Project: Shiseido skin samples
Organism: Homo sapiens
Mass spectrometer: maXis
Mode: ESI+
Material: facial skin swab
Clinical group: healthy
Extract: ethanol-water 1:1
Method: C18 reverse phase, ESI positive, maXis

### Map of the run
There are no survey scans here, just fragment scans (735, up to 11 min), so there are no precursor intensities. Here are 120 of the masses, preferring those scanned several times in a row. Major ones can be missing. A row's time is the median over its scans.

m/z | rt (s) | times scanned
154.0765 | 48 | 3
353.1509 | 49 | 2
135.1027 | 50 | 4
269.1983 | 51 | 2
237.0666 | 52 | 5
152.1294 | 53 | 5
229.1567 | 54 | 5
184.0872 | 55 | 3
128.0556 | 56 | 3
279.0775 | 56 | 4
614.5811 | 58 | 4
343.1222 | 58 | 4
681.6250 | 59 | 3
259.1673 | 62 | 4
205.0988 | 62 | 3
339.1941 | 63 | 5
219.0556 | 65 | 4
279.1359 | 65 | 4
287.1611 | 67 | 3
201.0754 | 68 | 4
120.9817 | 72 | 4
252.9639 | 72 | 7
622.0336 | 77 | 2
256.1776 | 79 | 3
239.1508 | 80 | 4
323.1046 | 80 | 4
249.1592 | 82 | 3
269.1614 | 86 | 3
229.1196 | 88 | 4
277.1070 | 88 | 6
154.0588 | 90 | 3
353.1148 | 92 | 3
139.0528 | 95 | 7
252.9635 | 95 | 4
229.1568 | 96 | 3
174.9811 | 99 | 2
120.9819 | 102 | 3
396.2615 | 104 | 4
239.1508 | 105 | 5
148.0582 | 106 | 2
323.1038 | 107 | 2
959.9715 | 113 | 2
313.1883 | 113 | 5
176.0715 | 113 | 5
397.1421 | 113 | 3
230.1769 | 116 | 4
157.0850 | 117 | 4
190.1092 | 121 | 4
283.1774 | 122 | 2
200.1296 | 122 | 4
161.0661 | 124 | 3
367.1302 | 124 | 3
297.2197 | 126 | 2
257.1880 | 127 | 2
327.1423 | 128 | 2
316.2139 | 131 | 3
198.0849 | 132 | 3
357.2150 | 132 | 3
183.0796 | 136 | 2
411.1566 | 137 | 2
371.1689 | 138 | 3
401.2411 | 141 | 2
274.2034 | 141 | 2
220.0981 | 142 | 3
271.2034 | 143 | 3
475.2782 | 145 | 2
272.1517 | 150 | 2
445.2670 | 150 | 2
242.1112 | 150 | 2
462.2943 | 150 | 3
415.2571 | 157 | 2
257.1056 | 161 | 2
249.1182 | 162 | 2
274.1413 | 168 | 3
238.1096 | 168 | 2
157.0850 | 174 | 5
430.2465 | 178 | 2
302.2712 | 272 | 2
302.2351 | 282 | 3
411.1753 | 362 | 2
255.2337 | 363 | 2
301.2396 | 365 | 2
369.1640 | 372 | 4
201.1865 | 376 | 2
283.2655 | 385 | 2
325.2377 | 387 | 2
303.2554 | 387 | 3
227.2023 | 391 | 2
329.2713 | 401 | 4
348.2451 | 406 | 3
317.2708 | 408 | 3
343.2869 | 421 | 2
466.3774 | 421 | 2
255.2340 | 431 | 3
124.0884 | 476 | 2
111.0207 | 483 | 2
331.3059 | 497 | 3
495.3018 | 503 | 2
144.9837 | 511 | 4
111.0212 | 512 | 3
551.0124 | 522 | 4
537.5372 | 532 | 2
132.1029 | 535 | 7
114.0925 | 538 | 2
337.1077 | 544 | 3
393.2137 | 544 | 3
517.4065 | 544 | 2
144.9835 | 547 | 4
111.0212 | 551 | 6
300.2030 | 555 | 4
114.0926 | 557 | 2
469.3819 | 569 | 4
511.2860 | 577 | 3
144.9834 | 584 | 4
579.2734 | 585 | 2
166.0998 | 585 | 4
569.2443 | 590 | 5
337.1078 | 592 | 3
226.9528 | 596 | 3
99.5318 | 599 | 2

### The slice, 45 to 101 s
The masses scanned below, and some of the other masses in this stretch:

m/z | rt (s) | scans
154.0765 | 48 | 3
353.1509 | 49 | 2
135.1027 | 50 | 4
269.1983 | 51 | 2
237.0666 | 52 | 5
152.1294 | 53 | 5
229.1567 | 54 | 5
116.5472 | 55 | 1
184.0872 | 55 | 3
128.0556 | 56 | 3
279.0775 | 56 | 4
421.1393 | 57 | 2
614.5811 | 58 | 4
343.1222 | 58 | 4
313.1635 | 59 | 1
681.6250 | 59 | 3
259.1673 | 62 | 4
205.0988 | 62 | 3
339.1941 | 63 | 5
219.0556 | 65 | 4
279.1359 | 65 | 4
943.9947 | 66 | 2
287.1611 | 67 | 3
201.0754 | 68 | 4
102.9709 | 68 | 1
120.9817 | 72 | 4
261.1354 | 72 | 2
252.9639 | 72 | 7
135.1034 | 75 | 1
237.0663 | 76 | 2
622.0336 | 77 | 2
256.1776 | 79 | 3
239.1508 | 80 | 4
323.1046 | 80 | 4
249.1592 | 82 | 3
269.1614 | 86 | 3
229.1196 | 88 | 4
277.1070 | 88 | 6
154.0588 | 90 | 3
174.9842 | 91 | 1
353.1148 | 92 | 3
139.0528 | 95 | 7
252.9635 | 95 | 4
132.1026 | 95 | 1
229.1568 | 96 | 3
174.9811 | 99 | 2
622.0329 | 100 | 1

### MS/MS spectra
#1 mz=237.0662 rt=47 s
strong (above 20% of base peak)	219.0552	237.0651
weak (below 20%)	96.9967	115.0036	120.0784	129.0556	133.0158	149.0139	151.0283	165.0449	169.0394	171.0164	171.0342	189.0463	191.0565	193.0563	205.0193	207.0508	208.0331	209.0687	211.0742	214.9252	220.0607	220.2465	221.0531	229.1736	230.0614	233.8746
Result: Ion C14H9N2O2+, likely [M+H]+ of C14H8N2O2; structure open. This scan alone may not settle the call.
Assigned peaks: 209.0687 = C13H9N2O+ loss of CO; 237.0651 = C14H9N2O2+ precursor
Structure candidates for C14H8N2O2 [M+H]+, most likely first: O=c1[nH]c2cc3c4c(cccc4c2[nH]c1=O)C=C3 0.22; O=c1ccc2nc(O)cc3c4ccccc4n1c23 0.09; O=c1cccc(C#CC#Cc2cccc(=O)[nH]2)[nH]1 0.07; other 0.62

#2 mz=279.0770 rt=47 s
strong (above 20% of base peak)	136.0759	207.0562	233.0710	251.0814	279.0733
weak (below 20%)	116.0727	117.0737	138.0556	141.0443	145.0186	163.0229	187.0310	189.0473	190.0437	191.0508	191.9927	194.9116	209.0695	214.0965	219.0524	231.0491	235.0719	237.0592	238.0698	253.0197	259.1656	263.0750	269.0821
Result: Ion formula probably C16H11N2O3+. This scan alone may not settle the call.
Assigned peaks: 141.0443 = C9H5N2+; 207.0562 = C13H7N2O+ loss of C3H4O2; 209.0695 = C13H9N2O+ loss of C3H2O2; 233.0710 = C15H9N2O+ loss of CH2O2; 251.0814 = C15H11N2O2+ loss of CO

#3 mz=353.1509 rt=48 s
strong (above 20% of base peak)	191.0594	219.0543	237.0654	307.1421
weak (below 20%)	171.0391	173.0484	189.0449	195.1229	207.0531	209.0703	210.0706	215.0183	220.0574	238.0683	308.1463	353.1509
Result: Ion formula probably C20H21N2O4+. This scan alone may not settle the call.
Assigned peaks: 191.0594 = C13H7N2+; 209.0703 = C13H9N2O+; 237.0654 = C14H9N2O2+; 307.1421 = C19H19N2O2+ loss of CH2O2; 353.1509 = C20H21N2O4+ precursor

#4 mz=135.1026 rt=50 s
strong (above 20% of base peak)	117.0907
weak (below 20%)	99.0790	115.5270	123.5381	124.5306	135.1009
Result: Ion C6H15O3+, likely [M+H]+ of C6H14O3; structure open. This scan alone may not settle the call.
Assigned peaks: 99.0790 = C6H11O+ loss of 2 H2O; 117.0907 = C6H13O2+ loss of H2O; 135.1009 = C6H15O3+ precursor
Structure candidates for C6H14O3 [M+H]+, most likely first: Trimethylolpropane, CCC(CO)(CO)CO 0.15; 1,1'-oxydi-2-propanol, CC(O)COCC(C)O 0.05; other 0.80

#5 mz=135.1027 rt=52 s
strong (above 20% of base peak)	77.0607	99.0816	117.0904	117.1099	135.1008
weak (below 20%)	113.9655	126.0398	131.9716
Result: Ion C6H15O3+, likely [M+H]+ of C6H14O3; structure open.
Assigned peaks: 77.0607 = C3H9O2+ loss of C3H6O; 99.0816 = C6H11O+ loss of 2 H2O; 117.0904 = C6H13O2+ loss of H2O; 135.1008 = C6H15O3+ precursor
Structure candidates for C6H14O3 [M+H]+, most likely first: 3-methylpentane-1,2,4-triol, CC(O)C(C)C(O)CO 0.07; 1,1'-oxydi-2-propanol, CC(O)COCC(C)O 0.06; other 0.87

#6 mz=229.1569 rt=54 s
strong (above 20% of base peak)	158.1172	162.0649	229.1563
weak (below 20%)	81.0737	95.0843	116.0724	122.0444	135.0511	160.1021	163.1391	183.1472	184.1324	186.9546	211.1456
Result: Ion formula probably C11H21N2O3+. This scan alone may not settle the call.

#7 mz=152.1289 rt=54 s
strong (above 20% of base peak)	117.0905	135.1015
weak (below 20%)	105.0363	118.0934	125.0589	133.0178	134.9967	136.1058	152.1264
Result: Comes out with scan 4, and together they fit one molecule, C6H14O3, as [M+H]+ there and [M+NH4]+ here. The ion is then C6H18NO3+.
Assigned peaks: 117.0905 = C6H13O2+ loss of H2O + NH3; 135.1015 = C6H15O3+ loss of NH3; 152.1264 = C6H18NO3+ precursor
Structure candidates for C6H14O3 [M+NH4]+, most likely first: 1,1'-oxydi-2-propanol, CC(O)COCC(C)O 0.17; poly(propylene glycol) macromolecule, CC(O)COC(C)CO 0.12; 3-(3-hydroxypropoxy)propan-1-ol, OCCCOCCCO 0.07; other 0.64

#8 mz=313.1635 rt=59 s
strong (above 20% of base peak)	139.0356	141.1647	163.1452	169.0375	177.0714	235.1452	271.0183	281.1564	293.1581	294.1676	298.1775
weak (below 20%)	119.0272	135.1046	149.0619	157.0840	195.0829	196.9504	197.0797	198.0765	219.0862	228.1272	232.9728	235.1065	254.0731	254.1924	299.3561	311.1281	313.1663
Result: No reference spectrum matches. No confident formula. Neutral losses: HF to 293.1581. Low-mass fragments fit 141.1647 C10H21+.

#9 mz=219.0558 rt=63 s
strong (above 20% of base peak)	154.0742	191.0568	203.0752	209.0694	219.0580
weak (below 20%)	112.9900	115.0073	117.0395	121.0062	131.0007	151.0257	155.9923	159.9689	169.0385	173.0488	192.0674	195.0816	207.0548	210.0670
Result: Ion formula probably C14H7N2O+. This ion alone may not settle the call. Much of the strong signal is not assigned to this ion.

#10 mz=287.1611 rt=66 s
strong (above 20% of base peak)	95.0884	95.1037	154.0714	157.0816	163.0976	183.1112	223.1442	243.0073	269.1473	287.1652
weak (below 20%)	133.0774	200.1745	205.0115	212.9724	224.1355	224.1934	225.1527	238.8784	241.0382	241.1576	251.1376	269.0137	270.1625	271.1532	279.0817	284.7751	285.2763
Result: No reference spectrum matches. No confident formula. Neutral losses: CH2O2 to 241.1576, CH2O2 + H2O to 223.1442.

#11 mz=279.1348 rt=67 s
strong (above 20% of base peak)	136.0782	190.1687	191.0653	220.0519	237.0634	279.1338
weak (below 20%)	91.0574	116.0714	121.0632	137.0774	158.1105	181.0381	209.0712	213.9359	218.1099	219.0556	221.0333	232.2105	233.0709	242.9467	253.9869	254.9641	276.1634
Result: Ion formula probably C14H19N2O4+. This scan alone may not settle the call. Much of the strong signal is not assigned to this ion.

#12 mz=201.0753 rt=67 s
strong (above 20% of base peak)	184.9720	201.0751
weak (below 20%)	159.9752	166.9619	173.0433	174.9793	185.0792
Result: Reads as inorganic or metal-containing ion. This scan alone may not settle the call.

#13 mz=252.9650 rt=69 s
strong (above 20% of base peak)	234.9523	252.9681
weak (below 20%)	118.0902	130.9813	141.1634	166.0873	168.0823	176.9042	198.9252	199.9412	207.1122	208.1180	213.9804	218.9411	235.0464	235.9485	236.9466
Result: Reads as inorganic or metal-containing ion.

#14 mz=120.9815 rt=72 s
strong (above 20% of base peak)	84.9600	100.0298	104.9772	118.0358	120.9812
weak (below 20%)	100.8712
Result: Probably not a sample metabolite as such: calcium adduct ion, CaCH5O4+. This scan alone may not settle the call.

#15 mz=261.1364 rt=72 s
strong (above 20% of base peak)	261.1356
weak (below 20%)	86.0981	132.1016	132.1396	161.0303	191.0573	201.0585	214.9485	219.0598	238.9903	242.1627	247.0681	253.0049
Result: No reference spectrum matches. No confident formula. Low-mass fragments fit 132.1396 C7H18NO+, 86.0981 C5H12N+. Commonly read as 86.0981 (leucine or isoleucine immonium), though other structures fit.

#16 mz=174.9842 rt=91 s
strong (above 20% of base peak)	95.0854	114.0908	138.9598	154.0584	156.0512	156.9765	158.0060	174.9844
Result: Reads as inorganic or metal-containing ion. This scan alone may not settle the call.

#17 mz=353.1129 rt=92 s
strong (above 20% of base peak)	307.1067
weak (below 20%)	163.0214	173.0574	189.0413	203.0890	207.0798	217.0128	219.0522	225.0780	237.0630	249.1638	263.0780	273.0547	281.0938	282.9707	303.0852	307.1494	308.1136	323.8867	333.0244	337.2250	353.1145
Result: Ion formula probably C19H17N2O5+. This scan alone may not settle the call.
Assigned peaks: 173.0574 = C6H9N2O4+; 207.0798 = C15H11O+; 281.0938 = C16H13N2O3+ loss of C3H4O2; 307.1067 = C18H15N2O3+ loss of CH2O2; 353.1145 = C19H17N2O5+ precursor

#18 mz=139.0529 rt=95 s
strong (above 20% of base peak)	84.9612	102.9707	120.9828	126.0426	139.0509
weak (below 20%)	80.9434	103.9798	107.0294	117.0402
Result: Reads as inorganic or metal-containing ion.

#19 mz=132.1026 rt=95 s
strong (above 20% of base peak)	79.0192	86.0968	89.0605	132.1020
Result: Ion C6H14NO2+, likely [M+H]+ of C6H13NO2; structure open.
Assigned peaks: 86.0968 = C5H12N+ loss of CH2O2; 89.0605 = C4H9O2+ loss of C2H5N; 132.1020 = C6H14NO2+ precursor
Structure candidates for C6H13NO2 [M+H]+, most likely first: Leucine, CC(C)CC(N)C(=O)O 0.27; Isoleucine, CCC(C)C(N)C(=O)O 0.05; CCOC(=O)CC(C)N 0.04; other 0.64

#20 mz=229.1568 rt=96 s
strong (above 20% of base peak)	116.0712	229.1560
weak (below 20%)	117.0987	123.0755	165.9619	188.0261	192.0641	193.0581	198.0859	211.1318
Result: Ion C11H21N2O3+, likely [M+H]+ of C11H20N2O3; structure open. Class: Carboxylic acids and derivatives. This scan alone may not settle the call.
Assigned peaks: 116.0712 = C5H10NO2+; 123.0755 = C3H11N2O3+; 229.1560 = C11H21N2O3+ precursor
Structure candidates for C11H20N2O3 [M+H]+, most likely first: H-Ile-Pro-OH, CCC(C)C(N)C(=O)N1CCCC1C(=O)O 0.26; Leucylproline, CC(C)CC(N)C(=O)N1CCCC1C(=O)O 0.15; other 0.59

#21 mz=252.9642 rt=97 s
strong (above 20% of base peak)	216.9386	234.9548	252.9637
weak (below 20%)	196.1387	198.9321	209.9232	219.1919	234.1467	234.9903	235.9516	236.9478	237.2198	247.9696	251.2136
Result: Reads as inorganic or metal-containing ion.

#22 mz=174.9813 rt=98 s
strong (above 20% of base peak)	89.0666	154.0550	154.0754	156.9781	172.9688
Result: Reads as inorganic or metal-containing ion. This scan alone may not settle the call.

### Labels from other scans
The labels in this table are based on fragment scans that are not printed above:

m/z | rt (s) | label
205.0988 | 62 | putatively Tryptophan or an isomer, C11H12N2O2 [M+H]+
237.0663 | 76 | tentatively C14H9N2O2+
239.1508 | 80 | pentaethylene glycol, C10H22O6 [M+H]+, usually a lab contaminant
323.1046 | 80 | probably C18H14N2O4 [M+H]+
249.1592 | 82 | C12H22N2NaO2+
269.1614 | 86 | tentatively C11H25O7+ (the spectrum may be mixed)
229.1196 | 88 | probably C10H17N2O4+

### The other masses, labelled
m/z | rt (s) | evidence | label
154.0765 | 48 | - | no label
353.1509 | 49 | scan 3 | tentatively C20H21N2O4+
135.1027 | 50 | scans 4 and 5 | probably C6H14O3 [M+H]+
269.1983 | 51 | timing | probably [2M+H]+ of the molecule that gives 135.1027 (C6H14O3)
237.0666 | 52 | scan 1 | probably C14H8N2O2 [M+H]+
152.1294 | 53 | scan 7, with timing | probably [M+NH4]+ of the molecule that gives 135.1027 (C6H14O3)
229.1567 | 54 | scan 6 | tentatively C11H21N2O3+
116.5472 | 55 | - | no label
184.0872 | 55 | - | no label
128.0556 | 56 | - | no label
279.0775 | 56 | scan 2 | tentatively C16H11N2O3+
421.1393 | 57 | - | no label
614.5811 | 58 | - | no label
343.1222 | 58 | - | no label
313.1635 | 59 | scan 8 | no label
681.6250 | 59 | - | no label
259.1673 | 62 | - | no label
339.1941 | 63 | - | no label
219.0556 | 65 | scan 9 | tentatively C14H7N2O+ (the spectrum may be mixed)
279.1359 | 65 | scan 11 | tentatively C14H19N2O4+ (the spectrum may be mixed)
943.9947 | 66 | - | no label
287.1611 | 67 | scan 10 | no label
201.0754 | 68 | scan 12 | probably an inorganic or metal-containing ion
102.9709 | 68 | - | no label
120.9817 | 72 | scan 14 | probably a calcium adduct ion
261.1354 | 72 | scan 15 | no label
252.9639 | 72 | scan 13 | probably an inorganic or metal-containing ion
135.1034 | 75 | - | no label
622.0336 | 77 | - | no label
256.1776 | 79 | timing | probably [M+NH4]+ of the molecule that gives 239.1508 (pentaethylene glycol), usually a lab contaminant
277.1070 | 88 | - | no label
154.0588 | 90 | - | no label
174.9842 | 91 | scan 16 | probably an inorganic or metal-containing ion
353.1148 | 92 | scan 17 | tentatively C19H17N2O5+
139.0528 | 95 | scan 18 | probably an inorganic or metal-containing ion
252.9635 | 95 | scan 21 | probably an inorganic or metal-containing ion
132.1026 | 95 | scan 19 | probably C6H13NO2 [M+H]+
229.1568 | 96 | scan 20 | probably C11H20N2O3 [M+H]+
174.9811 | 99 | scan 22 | probably an inorganic or metal-containing ion
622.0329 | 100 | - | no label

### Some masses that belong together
- At 50 s, 3 masses probably come from one molecule, C6H14O3: 135.1027 [M+H]+, 152.1294 [M+NH4]+ and 269.1983 [2M+H]+.
- At 80 s, 2 masses probably come from one molecule, pentaethylene glycol (C10H22O6), usually a lab contaminant: 239.1508 [M+H]+ and 256.1776 [M+NH4]+.